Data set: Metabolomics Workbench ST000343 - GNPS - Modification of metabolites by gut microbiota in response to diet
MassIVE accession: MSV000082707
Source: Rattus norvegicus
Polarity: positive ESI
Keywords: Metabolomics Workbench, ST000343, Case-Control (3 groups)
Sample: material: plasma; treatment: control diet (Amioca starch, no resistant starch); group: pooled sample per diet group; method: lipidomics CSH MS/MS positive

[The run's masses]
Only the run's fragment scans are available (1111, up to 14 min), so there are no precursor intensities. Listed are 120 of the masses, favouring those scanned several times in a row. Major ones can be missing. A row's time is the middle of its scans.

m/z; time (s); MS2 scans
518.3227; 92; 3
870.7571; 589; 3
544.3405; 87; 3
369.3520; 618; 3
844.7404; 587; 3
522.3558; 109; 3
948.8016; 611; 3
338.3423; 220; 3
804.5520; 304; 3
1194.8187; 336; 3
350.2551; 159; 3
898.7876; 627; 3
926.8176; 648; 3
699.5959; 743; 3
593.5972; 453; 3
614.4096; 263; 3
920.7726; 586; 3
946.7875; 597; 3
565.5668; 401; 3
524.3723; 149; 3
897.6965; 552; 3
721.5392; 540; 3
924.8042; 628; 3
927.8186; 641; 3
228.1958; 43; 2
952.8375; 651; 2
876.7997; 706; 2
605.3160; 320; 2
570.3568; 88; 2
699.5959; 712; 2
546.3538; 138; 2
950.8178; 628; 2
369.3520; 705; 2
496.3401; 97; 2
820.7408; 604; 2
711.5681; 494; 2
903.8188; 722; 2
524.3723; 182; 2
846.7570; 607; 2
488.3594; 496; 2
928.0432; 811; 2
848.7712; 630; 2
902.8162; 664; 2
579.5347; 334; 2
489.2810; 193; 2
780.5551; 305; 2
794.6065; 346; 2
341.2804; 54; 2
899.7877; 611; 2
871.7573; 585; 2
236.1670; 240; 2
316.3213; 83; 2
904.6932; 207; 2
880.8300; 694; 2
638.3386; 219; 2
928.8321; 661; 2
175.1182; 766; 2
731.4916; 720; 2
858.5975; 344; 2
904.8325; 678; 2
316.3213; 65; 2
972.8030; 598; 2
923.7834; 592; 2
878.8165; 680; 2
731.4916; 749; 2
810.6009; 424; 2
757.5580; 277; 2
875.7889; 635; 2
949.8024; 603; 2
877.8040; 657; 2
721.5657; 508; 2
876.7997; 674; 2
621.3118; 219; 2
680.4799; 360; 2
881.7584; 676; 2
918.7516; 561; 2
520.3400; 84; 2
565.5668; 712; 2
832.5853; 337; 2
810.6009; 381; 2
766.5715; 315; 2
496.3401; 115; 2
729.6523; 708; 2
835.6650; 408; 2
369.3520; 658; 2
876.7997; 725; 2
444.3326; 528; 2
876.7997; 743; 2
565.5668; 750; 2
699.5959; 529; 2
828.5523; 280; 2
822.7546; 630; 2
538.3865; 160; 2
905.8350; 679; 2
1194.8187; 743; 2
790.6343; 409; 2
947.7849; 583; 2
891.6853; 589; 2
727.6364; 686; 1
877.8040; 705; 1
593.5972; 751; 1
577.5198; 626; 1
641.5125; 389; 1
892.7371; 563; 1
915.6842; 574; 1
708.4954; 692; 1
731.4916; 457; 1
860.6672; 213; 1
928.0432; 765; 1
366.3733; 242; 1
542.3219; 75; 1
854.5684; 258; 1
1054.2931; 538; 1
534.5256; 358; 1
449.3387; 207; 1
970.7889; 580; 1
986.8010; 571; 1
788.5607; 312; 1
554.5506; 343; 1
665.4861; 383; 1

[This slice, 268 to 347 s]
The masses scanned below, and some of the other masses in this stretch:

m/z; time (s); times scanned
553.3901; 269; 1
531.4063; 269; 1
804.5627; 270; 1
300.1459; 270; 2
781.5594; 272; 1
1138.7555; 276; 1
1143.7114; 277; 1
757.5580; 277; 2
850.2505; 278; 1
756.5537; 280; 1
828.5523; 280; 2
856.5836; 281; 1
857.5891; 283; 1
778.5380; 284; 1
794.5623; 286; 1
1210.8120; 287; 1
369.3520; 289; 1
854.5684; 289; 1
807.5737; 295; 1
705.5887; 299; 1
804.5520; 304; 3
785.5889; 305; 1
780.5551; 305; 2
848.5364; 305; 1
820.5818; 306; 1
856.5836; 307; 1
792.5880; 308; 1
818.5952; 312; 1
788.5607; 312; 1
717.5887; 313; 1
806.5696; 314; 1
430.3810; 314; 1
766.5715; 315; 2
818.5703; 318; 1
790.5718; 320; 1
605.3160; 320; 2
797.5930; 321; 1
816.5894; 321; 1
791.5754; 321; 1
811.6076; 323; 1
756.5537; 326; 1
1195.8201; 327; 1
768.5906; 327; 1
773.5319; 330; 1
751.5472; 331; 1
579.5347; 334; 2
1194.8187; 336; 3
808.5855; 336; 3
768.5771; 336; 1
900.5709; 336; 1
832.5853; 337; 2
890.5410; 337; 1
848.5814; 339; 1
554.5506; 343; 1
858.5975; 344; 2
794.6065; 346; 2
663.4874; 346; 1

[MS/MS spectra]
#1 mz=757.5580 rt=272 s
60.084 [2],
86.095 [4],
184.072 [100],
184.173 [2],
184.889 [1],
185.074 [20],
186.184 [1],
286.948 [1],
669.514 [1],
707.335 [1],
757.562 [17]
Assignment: A weak lead: PC 34:3, C42H78NO8P, [M+H]+. The selected precursor is its M+1 isotope peak. Confidence 0.65.

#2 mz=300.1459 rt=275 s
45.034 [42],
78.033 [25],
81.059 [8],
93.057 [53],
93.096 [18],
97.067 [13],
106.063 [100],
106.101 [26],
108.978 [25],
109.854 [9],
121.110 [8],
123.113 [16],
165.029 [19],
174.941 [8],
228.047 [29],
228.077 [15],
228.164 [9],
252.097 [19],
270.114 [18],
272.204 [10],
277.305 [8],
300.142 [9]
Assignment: Precursor loses C8H13NO5 to 97.067. Small ions: 78.033 C5H4N+, 45.034 C2H5O+.

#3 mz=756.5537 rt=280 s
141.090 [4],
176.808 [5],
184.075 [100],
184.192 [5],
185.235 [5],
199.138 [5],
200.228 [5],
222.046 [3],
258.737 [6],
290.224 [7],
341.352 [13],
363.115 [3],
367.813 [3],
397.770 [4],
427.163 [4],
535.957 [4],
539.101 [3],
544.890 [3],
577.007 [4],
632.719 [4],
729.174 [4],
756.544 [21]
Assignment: Likely formula C42H78NO8P ([M+H]+, ion C42H79NO8P+). Confidence 0.92.
Peaks:
184.075: C12H10NO+
756.544: precursor

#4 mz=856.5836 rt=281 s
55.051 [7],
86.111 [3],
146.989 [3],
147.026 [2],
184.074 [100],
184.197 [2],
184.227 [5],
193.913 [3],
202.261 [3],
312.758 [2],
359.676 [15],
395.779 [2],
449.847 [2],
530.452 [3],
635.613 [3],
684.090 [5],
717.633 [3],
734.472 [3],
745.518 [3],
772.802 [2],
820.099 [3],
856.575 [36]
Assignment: Fragments are those of a phosphatidylcholine. Mass fits PC 42:9, C50H82NO8P, as [M+H]+. Sum composition; the individual chains are not resolved.

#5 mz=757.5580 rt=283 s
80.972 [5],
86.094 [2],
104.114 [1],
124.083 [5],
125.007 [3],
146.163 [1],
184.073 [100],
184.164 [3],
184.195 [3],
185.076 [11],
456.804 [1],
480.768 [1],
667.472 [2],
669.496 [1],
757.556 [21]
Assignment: A weak lead: PC 34:3, C42H78NO8P, [M+H]+. The selected precursor is its M+1 isotope peak. Confidence 0.68.

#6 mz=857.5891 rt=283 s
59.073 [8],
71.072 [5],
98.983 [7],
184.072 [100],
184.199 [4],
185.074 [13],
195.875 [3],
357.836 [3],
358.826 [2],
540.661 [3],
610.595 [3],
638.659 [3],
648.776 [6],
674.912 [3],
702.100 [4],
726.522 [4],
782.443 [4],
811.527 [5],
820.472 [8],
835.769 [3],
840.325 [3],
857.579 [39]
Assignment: A weak lead: PC 42:9, C50H82NO8P, [M+H]+. The selected precursor is its M+1 isotope peak. Confidence 0.64.

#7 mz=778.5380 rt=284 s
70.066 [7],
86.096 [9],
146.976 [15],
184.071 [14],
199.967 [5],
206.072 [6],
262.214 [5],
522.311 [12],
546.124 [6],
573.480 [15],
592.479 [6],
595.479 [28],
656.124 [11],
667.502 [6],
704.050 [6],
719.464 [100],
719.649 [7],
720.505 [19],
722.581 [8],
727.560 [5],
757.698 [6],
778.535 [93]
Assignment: Elutes with scan 3, and together they fit one molecule, C42H78NO8P, as [M+H]+ there and [M+Na]+ here. The ion is then C42H78NNaO8P+.

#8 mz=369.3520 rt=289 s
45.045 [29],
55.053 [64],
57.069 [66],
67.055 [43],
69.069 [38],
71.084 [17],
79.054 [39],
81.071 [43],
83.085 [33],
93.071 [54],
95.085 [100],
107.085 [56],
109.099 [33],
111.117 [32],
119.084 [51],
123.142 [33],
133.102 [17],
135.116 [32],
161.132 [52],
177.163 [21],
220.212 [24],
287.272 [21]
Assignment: Composition C27H45+; not identified further. Confidence 1.00.
Peaks:
55.053: C4H7+
57.069: C4H9+
67.055: C5H7+
69.069: C5H9+
79.054: C6H7+
83.085: C6H11+
95.085: C7H11+
107.085: C8H11+
111.117: C8H15+
135.116: C10H15+
161.132: C12H17+
177.163: C13H21+
287.272: C21H35+ (loss of C6H10)
Possible structures (probability):
Cholestan-3-One, CC(C)CCCC(C)C1CCC2C3CCC4CC(=O)CCC4(C)C3CCC12C as [M+H-H2O]+ 0.14
5alpha-cholest-7-en-3beta-ol, CC(C)CCCC(C)C1CCC2C3=CCC4CC(O)CCC4(C)C3CCC21C as [M+H-H2O]+ 0.06
9,10-seco-5,7,10(19)-cholestatriene, C=C1CCCCC1=CC=C1CCCC2(C)C1CCC2C(C)CCCC(C)C as [M+H]+ 0.06
something else 0.74

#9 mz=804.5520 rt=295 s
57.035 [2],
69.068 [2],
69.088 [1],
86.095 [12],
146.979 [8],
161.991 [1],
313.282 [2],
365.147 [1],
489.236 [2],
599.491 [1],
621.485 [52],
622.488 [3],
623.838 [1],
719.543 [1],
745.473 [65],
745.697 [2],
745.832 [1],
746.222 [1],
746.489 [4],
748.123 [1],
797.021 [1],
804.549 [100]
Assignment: Composition C44H80NNaO8P+; not identified further. Confidence 0.99.
Peaks:
86.095: C5H12N+
745.473: C41H71NaO8P+ (loss of C3H9N)
804.549: precursor

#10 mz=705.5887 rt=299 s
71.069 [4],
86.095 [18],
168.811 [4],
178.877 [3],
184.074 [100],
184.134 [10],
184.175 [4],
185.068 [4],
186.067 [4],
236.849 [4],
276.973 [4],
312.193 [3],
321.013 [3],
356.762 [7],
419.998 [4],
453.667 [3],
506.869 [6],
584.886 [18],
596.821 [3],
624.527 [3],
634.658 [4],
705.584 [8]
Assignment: Lipid: SM 34:0;O2 (C39H81N2O6P, [M+H]+).
Peaks:
86.095: C5H12N+
185.068: C4H14N2O4P+
705.584: precursor

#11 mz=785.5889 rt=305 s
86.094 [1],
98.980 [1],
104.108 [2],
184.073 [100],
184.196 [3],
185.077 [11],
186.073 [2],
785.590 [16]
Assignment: A weak lead: PC 36:3, C44H82NO8P, [M+H]+. The selected precursor is its M+1 isotope peak. Confidence 0.52.

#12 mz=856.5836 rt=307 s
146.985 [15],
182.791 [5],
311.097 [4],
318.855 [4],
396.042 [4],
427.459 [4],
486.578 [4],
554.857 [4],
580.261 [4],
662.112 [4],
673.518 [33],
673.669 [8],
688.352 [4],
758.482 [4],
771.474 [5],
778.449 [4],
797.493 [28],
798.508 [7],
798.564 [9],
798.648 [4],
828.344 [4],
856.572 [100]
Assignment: Ion formula probably C48H84NNaO8P+.

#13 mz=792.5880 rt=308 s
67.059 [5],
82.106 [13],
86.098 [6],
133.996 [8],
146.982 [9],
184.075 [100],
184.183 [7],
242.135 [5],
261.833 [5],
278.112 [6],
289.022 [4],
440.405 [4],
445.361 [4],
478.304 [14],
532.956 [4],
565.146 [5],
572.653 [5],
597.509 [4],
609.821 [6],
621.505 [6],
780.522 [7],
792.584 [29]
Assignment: A weak lead: PC O-38:6, C46H82NO7P, [M+H]+. A better scan would help confirm this. Confidence 0.68.
Peaks:
184.075: C12H10NO+
792.584: precursor

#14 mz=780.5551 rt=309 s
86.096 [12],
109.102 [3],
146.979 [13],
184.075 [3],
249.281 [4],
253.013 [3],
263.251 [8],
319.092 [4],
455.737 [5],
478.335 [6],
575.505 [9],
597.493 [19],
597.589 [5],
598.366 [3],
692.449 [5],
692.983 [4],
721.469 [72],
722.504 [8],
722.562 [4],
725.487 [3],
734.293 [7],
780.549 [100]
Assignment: Ion formula probably C44H79NO8P+.

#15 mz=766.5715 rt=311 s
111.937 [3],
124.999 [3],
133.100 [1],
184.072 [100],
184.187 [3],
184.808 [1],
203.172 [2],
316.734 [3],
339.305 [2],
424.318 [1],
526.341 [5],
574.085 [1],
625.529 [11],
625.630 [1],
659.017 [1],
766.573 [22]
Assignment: ether phosphatidylcholine; PC O-36:5; C44H80NO7P; [M+H]+.
Peaks:
184.072: C5H15NO4P+
625.529: C38H74O4P+
766.573: precursor

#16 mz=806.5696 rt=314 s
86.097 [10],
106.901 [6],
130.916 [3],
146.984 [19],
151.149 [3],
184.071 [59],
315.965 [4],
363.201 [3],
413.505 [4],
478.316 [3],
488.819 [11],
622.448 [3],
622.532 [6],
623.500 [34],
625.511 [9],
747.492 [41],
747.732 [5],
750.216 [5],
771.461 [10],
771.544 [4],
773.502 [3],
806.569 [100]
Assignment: Composition C46H81NO8P+; not identified further. Confidence 0.95.
Peaks:
86.097: C5H12N+
146.984: C4H4O4P+
747.492: C43H72O8P+ (loss of C3H9N)
806.569: precursor

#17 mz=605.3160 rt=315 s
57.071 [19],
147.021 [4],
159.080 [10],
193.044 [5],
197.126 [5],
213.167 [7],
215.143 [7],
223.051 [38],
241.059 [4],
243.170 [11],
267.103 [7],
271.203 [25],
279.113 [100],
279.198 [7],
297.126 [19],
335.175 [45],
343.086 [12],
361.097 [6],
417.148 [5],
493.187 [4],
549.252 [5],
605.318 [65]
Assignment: Tentative: Bis (2,4-di-tert-butylphenyl) pentaerythritol diphosphite (C33H50O6P2, [M+H]+), CC(C)(C)c1ccc(OP2OCC3(CO2)COP(Oc2ccc(C(C)(C)C)cc2C(C)(C)C)OC3)c(C(C)(C)C)c1, or a close isomer.
Peaks:
159.080: C11H11O+
215.143: C15H19O+
223.051: C11H12O3P+
279.113: C15H20O3P+
297.126: C22H17O+
335.175: C19H28O3P+
605.318: precursor

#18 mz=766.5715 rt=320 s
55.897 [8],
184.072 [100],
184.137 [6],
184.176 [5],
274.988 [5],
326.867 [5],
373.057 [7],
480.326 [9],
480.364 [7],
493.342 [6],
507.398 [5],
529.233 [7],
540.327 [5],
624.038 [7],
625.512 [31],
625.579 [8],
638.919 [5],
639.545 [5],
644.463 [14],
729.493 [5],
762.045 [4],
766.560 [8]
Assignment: Lipid: PC O-36:5 (C44H80NO7P, [M+H]+).
Peaks:
184.072: C5H15NO4P+
493.342: C29H50O4P+
625.512: C34H74O7P+
639.545: C39H76O4P+
644.463: C35H67NO7P+

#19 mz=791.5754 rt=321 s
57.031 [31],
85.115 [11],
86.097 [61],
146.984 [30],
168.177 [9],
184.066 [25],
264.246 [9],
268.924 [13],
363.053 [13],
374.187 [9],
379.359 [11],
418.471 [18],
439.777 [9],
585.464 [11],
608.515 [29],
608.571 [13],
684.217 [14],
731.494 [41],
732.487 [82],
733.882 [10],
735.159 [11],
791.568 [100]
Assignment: Ion formula probably C44H82NNaO7P+. The selected precursor is its M+1 isotope peak.

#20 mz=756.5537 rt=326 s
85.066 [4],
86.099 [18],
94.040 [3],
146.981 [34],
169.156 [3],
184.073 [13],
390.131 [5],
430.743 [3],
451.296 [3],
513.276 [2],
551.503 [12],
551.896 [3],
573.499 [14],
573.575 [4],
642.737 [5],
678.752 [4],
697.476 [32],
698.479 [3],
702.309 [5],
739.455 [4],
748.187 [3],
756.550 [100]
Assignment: Ion formula probably C40H80NNaO8P+. Confidence 0.58.
Peaks:
146.981: C2H5NaO4P+
551.503: C35H67O4+
697.476: C37H71NaO8P+ (loss of C3H9N)
756.550: precursor

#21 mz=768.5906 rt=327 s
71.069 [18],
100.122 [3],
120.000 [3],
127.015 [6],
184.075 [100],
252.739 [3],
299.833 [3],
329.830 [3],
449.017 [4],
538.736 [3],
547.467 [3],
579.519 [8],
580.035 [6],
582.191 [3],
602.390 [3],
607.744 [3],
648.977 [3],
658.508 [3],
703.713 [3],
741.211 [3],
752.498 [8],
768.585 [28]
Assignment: Ion formula probably C44H83NO7P+. Confidence 0.86.
Peaks:
127.015: C2H8O4P+
184.075: C12H10NO+
768.585: precursor

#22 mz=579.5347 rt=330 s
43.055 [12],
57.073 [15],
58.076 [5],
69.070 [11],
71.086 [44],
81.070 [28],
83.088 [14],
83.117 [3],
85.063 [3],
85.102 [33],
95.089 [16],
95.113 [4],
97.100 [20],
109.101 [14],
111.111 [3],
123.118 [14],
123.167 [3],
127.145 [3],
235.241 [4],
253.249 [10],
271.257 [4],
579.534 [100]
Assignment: Ion formula probably C37H71O4+. A better scan would help confirm this.

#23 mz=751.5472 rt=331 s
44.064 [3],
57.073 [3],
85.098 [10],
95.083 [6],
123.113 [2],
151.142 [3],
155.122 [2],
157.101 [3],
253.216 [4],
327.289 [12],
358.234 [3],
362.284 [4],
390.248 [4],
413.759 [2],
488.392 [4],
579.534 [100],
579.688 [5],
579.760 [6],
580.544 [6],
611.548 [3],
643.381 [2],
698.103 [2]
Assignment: Likely formula C40H79O10P ([M+H]+, ion C40H80O10P+). Confidence 0.75.
Peaks:
327.289: C20H39O3+
579.534: C37H71O4+

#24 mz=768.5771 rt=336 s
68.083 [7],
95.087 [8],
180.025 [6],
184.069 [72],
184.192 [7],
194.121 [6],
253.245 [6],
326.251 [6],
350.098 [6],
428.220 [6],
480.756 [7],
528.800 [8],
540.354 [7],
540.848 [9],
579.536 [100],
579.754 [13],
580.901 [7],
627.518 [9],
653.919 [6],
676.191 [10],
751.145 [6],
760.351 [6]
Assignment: Level 3: PG 34:0 | C40H79O10P | [M+NH4]+.
Peaks:
627.518: C37H71O7+

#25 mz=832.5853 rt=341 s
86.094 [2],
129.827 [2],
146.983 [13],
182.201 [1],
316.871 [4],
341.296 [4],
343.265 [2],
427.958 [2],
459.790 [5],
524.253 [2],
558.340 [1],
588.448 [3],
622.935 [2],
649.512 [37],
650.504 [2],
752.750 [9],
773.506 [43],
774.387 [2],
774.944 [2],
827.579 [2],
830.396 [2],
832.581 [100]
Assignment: Ion formula probably C48H83NO8P+. This spectrum alone may not be enough to confirm it.

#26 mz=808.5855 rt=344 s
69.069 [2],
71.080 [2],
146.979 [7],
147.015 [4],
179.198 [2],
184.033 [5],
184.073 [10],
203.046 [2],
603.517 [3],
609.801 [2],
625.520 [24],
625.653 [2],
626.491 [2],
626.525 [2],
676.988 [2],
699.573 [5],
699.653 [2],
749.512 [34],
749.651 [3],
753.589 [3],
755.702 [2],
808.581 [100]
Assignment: Ion formula probably C46H83NO8P+.

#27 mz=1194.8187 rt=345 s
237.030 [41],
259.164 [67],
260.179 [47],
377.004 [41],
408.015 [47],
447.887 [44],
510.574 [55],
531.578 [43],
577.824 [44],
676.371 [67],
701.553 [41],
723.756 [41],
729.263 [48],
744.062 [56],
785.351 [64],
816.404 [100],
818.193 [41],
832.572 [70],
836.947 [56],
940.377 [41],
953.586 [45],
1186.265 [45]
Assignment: Ion formula probably C73H112NO12+.

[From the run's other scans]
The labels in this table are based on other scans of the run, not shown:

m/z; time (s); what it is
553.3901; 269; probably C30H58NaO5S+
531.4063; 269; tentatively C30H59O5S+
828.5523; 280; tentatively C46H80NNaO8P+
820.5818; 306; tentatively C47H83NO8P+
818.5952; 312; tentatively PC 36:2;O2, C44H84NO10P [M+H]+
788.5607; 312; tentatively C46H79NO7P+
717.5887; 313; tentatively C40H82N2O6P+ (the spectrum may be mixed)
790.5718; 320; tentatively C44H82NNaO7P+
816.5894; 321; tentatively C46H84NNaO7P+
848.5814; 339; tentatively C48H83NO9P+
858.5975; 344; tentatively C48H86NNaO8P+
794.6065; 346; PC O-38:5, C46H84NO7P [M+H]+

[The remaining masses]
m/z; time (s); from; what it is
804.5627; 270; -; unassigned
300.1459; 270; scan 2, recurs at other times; unassigned (perhaps background, or a peak's tail)
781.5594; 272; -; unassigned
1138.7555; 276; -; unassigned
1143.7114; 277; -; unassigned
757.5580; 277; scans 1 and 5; perhaps an isotope peak of C42H79NO8P+
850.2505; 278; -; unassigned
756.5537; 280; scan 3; probably C42H78NO8P [M+H]+
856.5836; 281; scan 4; PC 42:9, C50H82NO8P [M+H]+
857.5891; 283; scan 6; perhaps an isotope peak of C50H83NO8P+
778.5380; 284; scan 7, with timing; probably [M+Na]+ of the molecule that gives 756.5537 (C42H78NO8P)
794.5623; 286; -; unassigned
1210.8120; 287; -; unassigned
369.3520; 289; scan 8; C27H45+
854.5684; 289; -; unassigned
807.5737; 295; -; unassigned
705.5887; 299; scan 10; SM 34:0;O2, C39H81N2O6P [M+H]+
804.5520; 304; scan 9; C44H80NNaO8P+
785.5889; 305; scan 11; perhaps an isotope peak of C44H83NO8P+
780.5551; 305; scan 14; tentatively C44H79NO8P+
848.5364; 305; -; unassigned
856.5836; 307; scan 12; tentatively C48H84NNaO8P+
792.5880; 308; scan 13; tentatively PC O-38:6, C46H82NO7P [M+H]+
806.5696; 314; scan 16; C46H81NO8P+
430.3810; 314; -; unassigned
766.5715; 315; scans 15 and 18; PC O-36:5, C44H80NO7P [M+H]+
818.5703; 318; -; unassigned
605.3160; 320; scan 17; tentatively Bis (2,4-di-tert-butylphenyl) pentaerythritol diphosphite or an isomer, C33H50O6P2 [M+H]+, usually a lab contaminant
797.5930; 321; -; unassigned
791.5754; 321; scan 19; perhaps an isotope peak of C44H82NNaO7P+
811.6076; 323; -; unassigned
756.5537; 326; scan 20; tentatively C40H80NNaO8P+
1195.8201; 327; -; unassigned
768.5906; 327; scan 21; tentatively C44H83NO7P+
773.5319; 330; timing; probably [M+Na]+ of the molecule that gives 751.5472 (C40H79O10P)
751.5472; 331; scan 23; probably C40H79O10P [M+H]+
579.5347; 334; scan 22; tentatively C37H71O4+
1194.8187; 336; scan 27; tentatively C73H112NO12+
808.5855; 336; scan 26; tentatively C46H83NO8P+
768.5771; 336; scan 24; PG 34:0 or its isomer BMP, C40H79O10P [M+NH4]+
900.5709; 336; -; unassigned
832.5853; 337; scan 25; tentatively C48H83NO8P+
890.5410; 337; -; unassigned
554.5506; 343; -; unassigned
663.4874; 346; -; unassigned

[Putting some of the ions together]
- At 280 s, 2 masses probably come from one molecule, C42H78NO8P: 756.5537 [M+H]+ and 778.5380 [M+Na]+.
- At 331 s, 2 masses probably come from one molecule, C40H79O10P: 751.5472 [M+H]+ and 773.5319 [M+Na]+.